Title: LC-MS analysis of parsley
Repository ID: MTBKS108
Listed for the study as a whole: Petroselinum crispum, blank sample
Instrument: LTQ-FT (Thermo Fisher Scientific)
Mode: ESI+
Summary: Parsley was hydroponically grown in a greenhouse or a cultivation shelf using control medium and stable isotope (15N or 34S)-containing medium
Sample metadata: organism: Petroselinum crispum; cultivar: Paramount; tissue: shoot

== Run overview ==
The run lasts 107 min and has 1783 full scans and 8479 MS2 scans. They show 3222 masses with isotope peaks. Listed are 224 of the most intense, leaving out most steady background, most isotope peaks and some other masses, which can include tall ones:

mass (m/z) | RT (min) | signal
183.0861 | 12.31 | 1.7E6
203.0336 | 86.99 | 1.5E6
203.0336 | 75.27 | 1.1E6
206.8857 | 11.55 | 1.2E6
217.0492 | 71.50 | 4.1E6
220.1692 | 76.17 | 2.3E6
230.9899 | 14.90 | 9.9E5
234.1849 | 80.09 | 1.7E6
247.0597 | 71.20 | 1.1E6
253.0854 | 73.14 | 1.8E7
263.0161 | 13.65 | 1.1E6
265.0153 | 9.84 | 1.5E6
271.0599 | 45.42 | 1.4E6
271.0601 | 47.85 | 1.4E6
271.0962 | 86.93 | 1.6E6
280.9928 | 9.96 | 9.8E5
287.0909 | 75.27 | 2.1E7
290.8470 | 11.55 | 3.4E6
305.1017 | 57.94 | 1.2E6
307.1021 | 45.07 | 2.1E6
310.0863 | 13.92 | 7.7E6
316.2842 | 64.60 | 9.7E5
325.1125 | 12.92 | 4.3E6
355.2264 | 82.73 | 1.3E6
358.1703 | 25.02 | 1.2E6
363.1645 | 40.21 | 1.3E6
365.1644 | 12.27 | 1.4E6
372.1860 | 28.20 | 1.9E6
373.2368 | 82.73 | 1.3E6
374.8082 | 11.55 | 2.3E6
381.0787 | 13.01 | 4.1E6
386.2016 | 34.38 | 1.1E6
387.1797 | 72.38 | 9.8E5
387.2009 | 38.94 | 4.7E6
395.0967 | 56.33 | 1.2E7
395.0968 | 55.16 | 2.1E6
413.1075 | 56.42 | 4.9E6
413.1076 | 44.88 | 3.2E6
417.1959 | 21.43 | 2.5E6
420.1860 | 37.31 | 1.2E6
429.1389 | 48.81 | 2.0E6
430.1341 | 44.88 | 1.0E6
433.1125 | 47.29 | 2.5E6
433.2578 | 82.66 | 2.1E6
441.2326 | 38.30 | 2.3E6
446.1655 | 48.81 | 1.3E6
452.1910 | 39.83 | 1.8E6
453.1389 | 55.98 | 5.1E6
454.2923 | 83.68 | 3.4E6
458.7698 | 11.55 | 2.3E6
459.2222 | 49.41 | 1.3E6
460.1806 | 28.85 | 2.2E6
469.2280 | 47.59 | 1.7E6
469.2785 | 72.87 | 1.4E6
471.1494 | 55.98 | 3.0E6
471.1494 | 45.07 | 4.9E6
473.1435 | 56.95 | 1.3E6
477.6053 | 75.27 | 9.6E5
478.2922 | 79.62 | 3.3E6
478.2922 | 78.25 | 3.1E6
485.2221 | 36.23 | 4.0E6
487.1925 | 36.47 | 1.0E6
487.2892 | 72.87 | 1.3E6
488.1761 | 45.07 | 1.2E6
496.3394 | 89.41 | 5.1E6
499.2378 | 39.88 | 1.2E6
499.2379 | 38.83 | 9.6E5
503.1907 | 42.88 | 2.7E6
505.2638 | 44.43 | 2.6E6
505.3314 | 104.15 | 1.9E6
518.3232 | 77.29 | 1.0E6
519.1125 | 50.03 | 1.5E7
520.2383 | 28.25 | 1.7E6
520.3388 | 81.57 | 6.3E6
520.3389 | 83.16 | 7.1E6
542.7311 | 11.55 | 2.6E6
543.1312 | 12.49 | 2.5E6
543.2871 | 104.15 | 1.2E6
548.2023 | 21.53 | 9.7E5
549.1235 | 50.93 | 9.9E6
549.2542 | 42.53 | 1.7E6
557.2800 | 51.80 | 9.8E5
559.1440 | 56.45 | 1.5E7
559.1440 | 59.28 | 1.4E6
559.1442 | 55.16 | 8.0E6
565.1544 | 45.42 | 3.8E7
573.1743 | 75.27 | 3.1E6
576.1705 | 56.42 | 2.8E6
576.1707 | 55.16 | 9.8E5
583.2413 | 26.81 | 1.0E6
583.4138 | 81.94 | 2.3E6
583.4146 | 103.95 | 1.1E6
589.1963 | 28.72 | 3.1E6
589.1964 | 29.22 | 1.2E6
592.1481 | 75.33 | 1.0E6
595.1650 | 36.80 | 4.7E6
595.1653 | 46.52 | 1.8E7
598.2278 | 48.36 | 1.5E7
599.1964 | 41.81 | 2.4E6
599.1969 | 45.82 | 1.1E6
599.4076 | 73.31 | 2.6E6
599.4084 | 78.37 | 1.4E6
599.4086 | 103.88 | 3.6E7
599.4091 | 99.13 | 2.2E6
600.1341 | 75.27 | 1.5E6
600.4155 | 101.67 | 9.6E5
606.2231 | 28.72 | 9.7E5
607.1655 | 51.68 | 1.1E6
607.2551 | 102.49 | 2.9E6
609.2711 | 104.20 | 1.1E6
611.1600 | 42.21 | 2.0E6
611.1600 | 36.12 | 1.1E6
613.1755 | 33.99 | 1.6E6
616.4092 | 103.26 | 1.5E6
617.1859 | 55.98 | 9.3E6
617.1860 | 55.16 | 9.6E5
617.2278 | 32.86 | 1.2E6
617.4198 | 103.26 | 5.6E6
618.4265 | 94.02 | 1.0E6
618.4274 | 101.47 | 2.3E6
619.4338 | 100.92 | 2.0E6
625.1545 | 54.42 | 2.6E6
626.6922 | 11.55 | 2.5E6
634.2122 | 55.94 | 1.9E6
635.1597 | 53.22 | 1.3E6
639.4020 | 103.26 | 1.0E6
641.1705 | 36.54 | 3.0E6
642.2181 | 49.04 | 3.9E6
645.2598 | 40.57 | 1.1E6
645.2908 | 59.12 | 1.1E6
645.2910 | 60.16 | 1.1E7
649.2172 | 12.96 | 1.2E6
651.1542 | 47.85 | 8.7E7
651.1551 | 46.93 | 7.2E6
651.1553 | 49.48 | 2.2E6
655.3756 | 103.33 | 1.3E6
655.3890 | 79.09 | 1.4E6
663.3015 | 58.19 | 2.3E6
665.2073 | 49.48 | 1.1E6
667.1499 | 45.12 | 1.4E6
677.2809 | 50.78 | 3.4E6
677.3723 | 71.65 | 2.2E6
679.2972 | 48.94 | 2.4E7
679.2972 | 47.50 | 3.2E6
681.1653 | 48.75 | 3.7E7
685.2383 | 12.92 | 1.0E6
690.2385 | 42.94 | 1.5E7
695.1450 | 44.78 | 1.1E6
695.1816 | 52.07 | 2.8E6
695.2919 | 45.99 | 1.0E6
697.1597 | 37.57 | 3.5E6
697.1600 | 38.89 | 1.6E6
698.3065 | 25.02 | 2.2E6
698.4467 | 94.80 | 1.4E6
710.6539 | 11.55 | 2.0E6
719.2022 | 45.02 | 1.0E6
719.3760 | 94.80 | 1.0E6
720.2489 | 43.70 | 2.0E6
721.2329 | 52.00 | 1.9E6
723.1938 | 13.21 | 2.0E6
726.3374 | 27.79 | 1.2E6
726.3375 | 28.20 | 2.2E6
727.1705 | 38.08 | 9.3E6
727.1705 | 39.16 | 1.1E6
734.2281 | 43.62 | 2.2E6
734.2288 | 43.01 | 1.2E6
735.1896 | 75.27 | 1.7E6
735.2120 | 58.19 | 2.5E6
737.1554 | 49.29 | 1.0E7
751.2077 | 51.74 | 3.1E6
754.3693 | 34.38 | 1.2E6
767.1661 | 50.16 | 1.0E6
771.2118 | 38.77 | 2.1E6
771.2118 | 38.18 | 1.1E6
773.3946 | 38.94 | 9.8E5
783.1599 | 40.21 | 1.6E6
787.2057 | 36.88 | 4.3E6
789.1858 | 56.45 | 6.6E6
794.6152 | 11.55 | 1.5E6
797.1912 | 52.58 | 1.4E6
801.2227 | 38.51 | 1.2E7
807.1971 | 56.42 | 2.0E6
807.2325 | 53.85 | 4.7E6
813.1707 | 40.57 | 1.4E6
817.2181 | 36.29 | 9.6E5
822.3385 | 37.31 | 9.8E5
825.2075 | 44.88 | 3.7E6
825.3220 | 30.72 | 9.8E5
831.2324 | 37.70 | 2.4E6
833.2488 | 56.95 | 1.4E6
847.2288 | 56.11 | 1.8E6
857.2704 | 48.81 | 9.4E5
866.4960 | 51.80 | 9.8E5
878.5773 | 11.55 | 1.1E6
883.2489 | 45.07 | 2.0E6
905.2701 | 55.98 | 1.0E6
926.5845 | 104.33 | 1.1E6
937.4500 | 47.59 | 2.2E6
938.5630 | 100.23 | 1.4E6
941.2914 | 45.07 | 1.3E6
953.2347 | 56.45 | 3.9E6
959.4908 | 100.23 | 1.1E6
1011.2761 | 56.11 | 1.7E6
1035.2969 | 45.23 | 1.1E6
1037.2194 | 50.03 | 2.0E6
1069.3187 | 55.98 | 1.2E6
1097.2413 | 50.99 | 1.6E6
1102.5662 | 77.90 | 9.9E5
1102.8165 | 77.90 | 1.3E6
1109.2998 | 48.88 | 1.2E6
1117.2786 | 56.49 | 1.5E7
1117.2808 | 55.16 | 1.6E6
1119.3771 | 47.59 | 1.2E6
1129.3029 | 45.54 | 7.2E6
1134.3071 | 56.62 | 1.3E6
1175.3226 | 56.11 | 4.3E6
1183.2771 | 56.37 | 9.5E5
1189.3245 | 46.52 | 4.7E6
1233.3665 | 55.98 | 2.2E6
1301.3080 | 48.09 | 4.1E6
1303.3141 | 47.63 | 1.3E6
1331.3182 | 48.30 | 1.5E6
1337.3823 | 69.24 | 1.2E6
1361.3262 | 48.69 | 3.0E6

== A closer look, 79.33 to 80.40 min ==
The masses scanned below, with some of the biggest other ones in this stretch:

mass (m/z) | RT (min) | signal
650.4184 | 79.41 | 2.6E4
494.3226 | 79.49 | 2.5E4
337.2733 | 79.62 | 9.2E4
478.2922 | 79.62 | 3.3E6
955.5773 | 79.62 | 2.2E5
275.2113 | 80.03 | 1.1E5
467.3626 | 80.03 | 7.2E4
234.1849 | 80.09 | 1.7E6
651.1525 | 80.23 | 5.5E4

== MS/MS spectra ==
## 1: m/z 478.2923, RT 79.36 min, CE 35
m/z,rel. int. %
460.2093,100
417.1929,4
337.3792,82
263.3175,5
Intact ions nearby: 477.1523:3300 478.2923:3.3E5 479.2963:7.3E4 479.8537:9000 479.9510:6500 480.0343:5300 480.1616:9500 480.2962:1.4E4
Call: Best ion formula, uncertain: C23H45NO7P+. This scan alone may not settle the call. Some main peaks are unassigned, so the spectrum may be mixed.

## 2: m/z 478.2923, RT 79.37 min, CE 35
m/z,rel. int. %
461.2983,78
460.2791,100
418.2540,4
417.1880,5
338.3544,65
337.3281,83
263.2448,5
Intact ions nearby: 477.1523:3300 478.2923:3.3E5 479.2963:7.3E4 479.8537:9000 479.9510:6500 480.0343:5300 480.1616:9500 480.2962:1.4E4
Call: Best ion formula, uncertain: C23H45NO7P+. This scan alone may not settle the call.

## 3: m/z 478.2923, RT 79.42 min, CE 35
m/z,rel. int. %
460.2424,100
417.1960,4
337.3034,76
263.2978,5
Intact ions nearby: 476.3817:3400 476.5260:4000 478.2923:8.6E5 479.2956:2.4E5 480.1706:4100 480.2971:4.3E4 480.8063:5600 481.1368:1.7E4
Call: Best ion formula, uncertain: C23H45NO7P+. This scan alone may not settle the call. Some main peaks are unassigned, so the spectrum may be mixed.

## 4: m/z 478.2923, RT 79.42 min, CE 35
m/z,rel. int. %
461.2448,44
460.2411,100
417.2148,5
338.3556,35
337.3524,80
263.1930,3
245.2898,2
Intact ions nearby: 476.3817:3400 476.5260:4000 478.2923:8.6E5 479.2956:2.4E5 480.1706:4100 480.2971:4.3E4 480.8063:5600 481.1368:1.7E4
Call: Best ion formula, uncertain: C23H45NO7P+. This scan alone may not settle the call. Some main peaks are unassigned, so the spectrum may be mixed.

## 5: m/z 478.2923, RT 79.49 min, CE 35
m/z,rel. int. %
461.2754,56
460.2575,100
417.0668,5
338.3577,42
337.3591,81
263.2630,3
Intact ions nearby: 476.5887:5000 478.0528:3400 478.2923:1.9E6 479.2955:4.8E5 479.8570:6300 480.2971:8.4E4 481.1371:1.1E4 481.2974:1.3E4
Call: Best ion formula, uncertain: C23H45NO7P+. This scan alone may not settle the call. Some main peaks are unassigned, so the spectrum may be mixed.

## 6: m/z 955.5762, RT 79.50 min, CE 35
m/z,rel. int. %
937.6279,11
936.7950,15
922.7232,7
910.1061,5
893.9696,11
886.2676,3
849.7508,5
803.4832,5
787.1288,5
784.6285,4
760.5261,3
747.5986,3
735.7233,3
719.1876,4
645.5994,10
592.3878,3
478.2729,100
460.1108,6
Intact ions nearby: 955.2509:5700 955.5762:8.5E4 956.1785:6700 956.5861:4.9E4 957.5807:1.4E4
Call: Probably LPE 18:2, C23H44NO7P, as [2M+H]+. This ion alone may not settle the call. Estimated probability 0.70.

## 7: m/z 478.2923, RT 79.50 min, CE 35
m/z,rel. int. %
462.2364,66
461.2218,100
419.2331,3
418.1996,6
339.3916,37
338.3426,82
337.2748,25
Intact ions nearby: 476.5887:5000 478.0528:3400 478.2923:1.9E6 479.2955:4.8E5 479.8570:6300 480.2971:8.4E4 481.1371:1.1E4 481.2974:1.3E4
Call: Best ion formula, uncertain: C23H45NO7P+. Some main peaks are unassigned, so the spectrum may be mixed.

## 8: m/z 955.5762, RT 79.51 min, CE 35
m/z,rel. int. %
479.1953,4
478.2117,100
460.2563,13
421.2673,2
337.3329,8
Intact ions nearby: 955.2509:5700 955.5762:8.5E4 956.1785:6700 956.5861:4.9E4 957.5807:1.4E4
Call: Probably LPE 18:2, C23H44NO7P, as [2M+H]+. This ion alone may not settle the call. Estimated probability 0.70.

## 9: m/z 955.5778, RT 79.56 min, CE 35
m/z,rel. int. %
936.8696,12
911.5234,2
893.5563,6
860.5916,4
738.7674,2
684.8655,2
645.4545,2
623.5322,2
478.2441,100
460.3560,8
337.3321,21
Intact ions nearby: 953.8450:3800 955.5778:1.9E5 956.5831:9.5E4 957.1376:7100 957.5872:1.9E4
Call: Probably LPE 18:2, C23H44NO7P, as [2M+H]+. This ion alone may not settle the call. Estimated probability 0.70.

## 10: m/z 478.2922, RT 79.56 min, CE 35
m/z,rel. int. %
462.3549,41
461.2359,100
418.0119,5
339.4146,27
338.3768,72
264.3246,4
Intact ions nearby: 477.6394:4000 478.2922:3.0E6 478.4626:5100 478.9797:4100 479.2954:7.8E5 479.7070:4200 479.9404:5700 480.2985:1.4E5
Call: Best ion formula, uncertain: C23H45NO7P+. This scan alone may not settle the call. Some main peaks are unassigned, so the spectrum may be mixed.

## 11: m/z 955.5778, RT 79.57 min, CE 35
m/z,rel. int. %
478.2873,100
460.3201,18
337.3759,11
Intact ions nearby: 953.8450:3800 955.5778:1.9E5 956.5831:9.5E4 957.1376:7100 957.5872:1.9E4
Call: Probably LPE 18:2, C23H44NO7P, as [2M+H]+. This ion alone may not settle the call. Estimated probability 0.70.

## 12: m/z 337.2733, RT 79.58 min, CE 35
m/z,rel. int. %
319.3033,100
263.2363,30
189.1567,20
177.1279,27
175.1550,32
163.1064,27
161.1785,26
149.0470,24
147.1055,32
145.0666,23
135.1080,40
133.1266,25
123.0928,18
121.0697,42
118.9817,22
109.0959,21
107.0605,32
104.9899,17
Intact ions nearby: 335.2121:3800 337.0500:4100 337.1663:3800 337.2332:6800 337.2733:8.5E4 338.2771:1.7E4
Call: Best ion formula, uncertain: C21H37O3+. Some main peaks are unassigned, so the spectrum may be mixed.

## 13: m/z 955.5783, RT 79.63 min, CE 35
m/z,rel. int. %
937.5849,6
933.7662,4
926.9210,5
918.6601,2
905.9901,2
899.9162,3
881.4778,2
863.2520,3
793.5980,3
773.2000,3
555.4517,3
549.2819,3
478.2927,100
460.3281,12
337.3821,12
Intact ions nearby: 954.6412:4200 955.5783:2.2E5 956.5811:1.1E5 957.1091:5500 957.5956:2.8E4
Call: Probably LPE 18:2, C23H44NO7P, as [2M+H]+. This ion alone may not settle the call. Estimated probability 0.70.
Peaks: 337.3821 C24H49+; 460.3281 C24H46NO7+; 478.2927 C23H45NO7P+

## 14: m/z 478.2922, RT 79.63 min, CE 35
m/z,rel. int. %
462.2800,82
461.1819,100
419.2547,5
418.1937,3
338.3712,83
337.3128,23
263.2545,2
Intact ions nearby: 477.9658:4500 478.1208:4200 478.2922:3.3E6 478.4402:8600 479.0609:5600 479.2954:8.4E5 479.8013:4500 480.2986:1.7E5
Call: Best ion formula, uncertain: C23H45NO7P+. This scan alone may not settle the call. Some main peaks are unassigned, so the spectrum may be mixed.

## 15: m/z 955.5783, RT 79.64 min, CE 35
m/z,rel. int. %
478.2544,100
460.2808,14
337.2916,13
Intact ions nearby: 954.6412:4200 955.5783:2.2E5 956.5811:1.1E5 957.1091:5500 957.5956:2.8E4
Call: Probably LPE 18:2, C23H44NO7P, as [2M+H]+. This ion alone may not settle the call. Estimated probability 0.70.
Peaks: 460.2808 C23H43NO6P+

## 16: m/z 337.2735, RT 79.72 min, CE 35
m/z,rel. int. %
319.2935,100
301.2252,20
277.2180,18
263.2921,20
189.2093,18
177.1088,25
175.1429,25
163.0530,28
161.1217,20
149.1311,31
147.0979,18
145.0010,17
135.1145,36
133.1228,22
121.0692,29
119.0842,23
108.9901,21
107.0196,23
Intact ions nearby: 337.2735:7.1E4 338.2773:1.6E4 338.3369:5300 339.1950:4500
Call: Best ion formula, uncertain: C21H37O3+. Some main peaks are unassigned, so the spectrum may be mixed.

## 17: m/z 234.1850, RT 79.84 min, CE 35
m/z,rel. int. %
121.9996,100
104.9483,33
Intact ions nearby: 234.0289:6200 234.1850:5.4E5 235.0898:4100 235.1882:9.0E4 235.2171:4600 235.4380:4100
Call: Best ion formula, uncertain: C15H24NO+. Some main peaks are unassigned, so the spectrum may be mixed.

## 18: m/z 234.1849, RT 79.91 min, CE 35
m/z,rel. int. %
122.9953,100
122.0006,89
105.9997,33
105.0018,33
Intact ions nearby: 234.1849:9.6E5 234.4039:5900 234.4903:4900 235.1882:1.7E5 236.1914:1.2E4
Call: Best ion formula, uncertain: C15H24NO+. Some main peaks are unassigned, so the spectrum may be mixed.

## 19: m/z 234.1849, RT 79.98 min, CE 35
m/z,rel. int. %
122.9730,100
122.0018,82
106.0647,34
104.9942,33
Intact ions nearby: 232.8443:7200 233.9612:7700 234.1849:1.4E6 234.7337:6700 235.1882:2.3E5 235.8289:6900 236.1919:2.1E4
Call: Best ion formula, uncertain: C15H24NO+. Some main peaks are unassigned, so the spectrum may be mixed.

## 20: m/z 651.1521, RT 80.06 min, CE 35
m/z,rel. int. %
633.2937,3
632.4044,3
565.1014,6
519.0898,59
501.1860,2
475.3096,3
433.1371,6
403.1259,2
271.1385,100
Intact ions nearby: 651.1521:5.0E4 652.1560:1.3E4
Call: Ranked ion formulas (unconfirmed): C24H31N2O19+ 0.14.

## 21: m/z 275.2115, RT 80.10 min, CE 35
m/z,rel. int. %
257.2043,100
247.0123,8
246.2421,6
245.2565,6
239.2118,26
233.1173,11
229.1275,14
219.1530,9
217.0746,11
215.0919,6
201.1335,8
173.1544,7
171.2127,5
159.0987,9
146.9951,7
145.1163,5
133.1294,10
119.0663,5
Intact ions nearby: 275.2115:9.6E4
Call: Best ion formula, uncertain: C17H27N2O+.

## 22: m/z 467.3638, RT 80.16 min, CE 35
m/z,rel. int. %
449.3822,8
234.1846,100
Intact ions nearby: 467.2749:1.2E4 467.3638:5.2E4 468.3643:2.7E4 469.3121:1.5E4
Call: Best ion formula, uncertain: C30H47N2O2+. Estimated probability 0.54.
Peaks: 234.1846 C15H24NO+

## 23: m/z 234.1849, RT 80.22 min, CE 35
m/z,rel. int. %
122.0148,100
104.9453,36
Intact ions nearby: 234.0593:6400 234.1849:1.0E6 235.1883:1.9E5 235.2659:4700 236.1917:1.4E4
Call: Best ion formula, uncertain: C15H24NO+. This scan alone may not settle the call.

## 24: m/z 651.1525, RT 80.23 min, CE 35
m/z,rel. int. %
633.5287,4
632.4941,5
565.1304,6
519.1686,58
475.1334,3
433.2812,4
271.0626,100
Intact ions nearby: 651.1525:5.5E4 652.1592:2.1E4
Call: The ion is C29H31O17+. This scan alone may not settle the call.

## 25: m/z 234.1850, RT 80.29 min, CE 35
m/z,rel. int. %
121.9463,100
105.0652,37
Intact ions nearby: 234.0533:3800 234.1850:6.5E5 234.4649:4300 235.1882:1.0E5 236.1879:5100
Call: Best ion formula, uncertain: C15H24NO+. Some main peaks are unassigned, so the spectrum may be mixed.

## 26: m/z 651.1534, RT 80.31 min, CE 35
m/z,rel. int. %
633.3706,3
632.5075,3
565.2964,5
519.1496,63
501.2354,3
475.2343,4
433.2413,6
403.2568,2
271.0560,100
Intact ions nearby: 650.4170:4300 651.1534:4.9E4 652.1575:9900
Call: The ion is C29H31O17+. This scan alone may not settle the call.

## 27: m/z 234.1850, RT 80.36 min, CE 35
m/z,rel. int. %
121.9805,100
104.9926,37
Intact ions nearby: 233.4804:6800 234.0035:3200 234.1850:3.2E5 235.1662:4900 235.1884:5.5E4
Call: Best ion formula, uncertain: C15H24NO+. This scan alone may not settle the call. Some main peaks are unassigned, so the spectrum may be mixed.

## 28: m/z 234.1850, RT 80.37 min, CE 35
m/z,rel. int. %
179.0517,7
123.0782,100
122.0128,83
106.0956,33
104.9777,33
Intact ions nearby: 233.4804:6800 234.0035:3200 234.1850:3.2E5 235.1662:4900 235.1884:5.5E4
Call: Best ion formula, uncertain: C15H24NO+. Some main peaks are unassigned, so the spectrum may be mixed.

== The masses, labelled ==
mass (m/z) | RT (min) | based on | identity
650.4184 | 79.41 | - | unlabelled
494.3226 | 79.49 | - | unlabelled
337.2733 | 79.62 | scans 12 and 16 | tentatively C21H37O3+ (the spectrum may be mixed)
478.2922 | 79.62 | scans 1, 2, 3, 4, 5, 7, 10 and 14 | tentatively C23H45NO7P+ (the spectrum may be mixed)
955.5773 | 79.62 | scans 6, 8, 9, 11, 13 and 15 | likely LPE 18:2, C23H44NO7P [2M+H]+
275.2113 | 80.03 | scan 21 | tentatively C17H27N2O+
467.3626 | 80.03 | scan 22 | tentatively C30H47N2O2+
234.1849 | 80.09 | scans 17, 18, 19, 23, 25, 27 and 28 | tentatively C15H24NO+ (the spectrum may be mixed)
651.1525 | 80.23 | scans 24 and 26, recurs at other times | probably C29H31O17+ (perhaps background, or a peak's tail)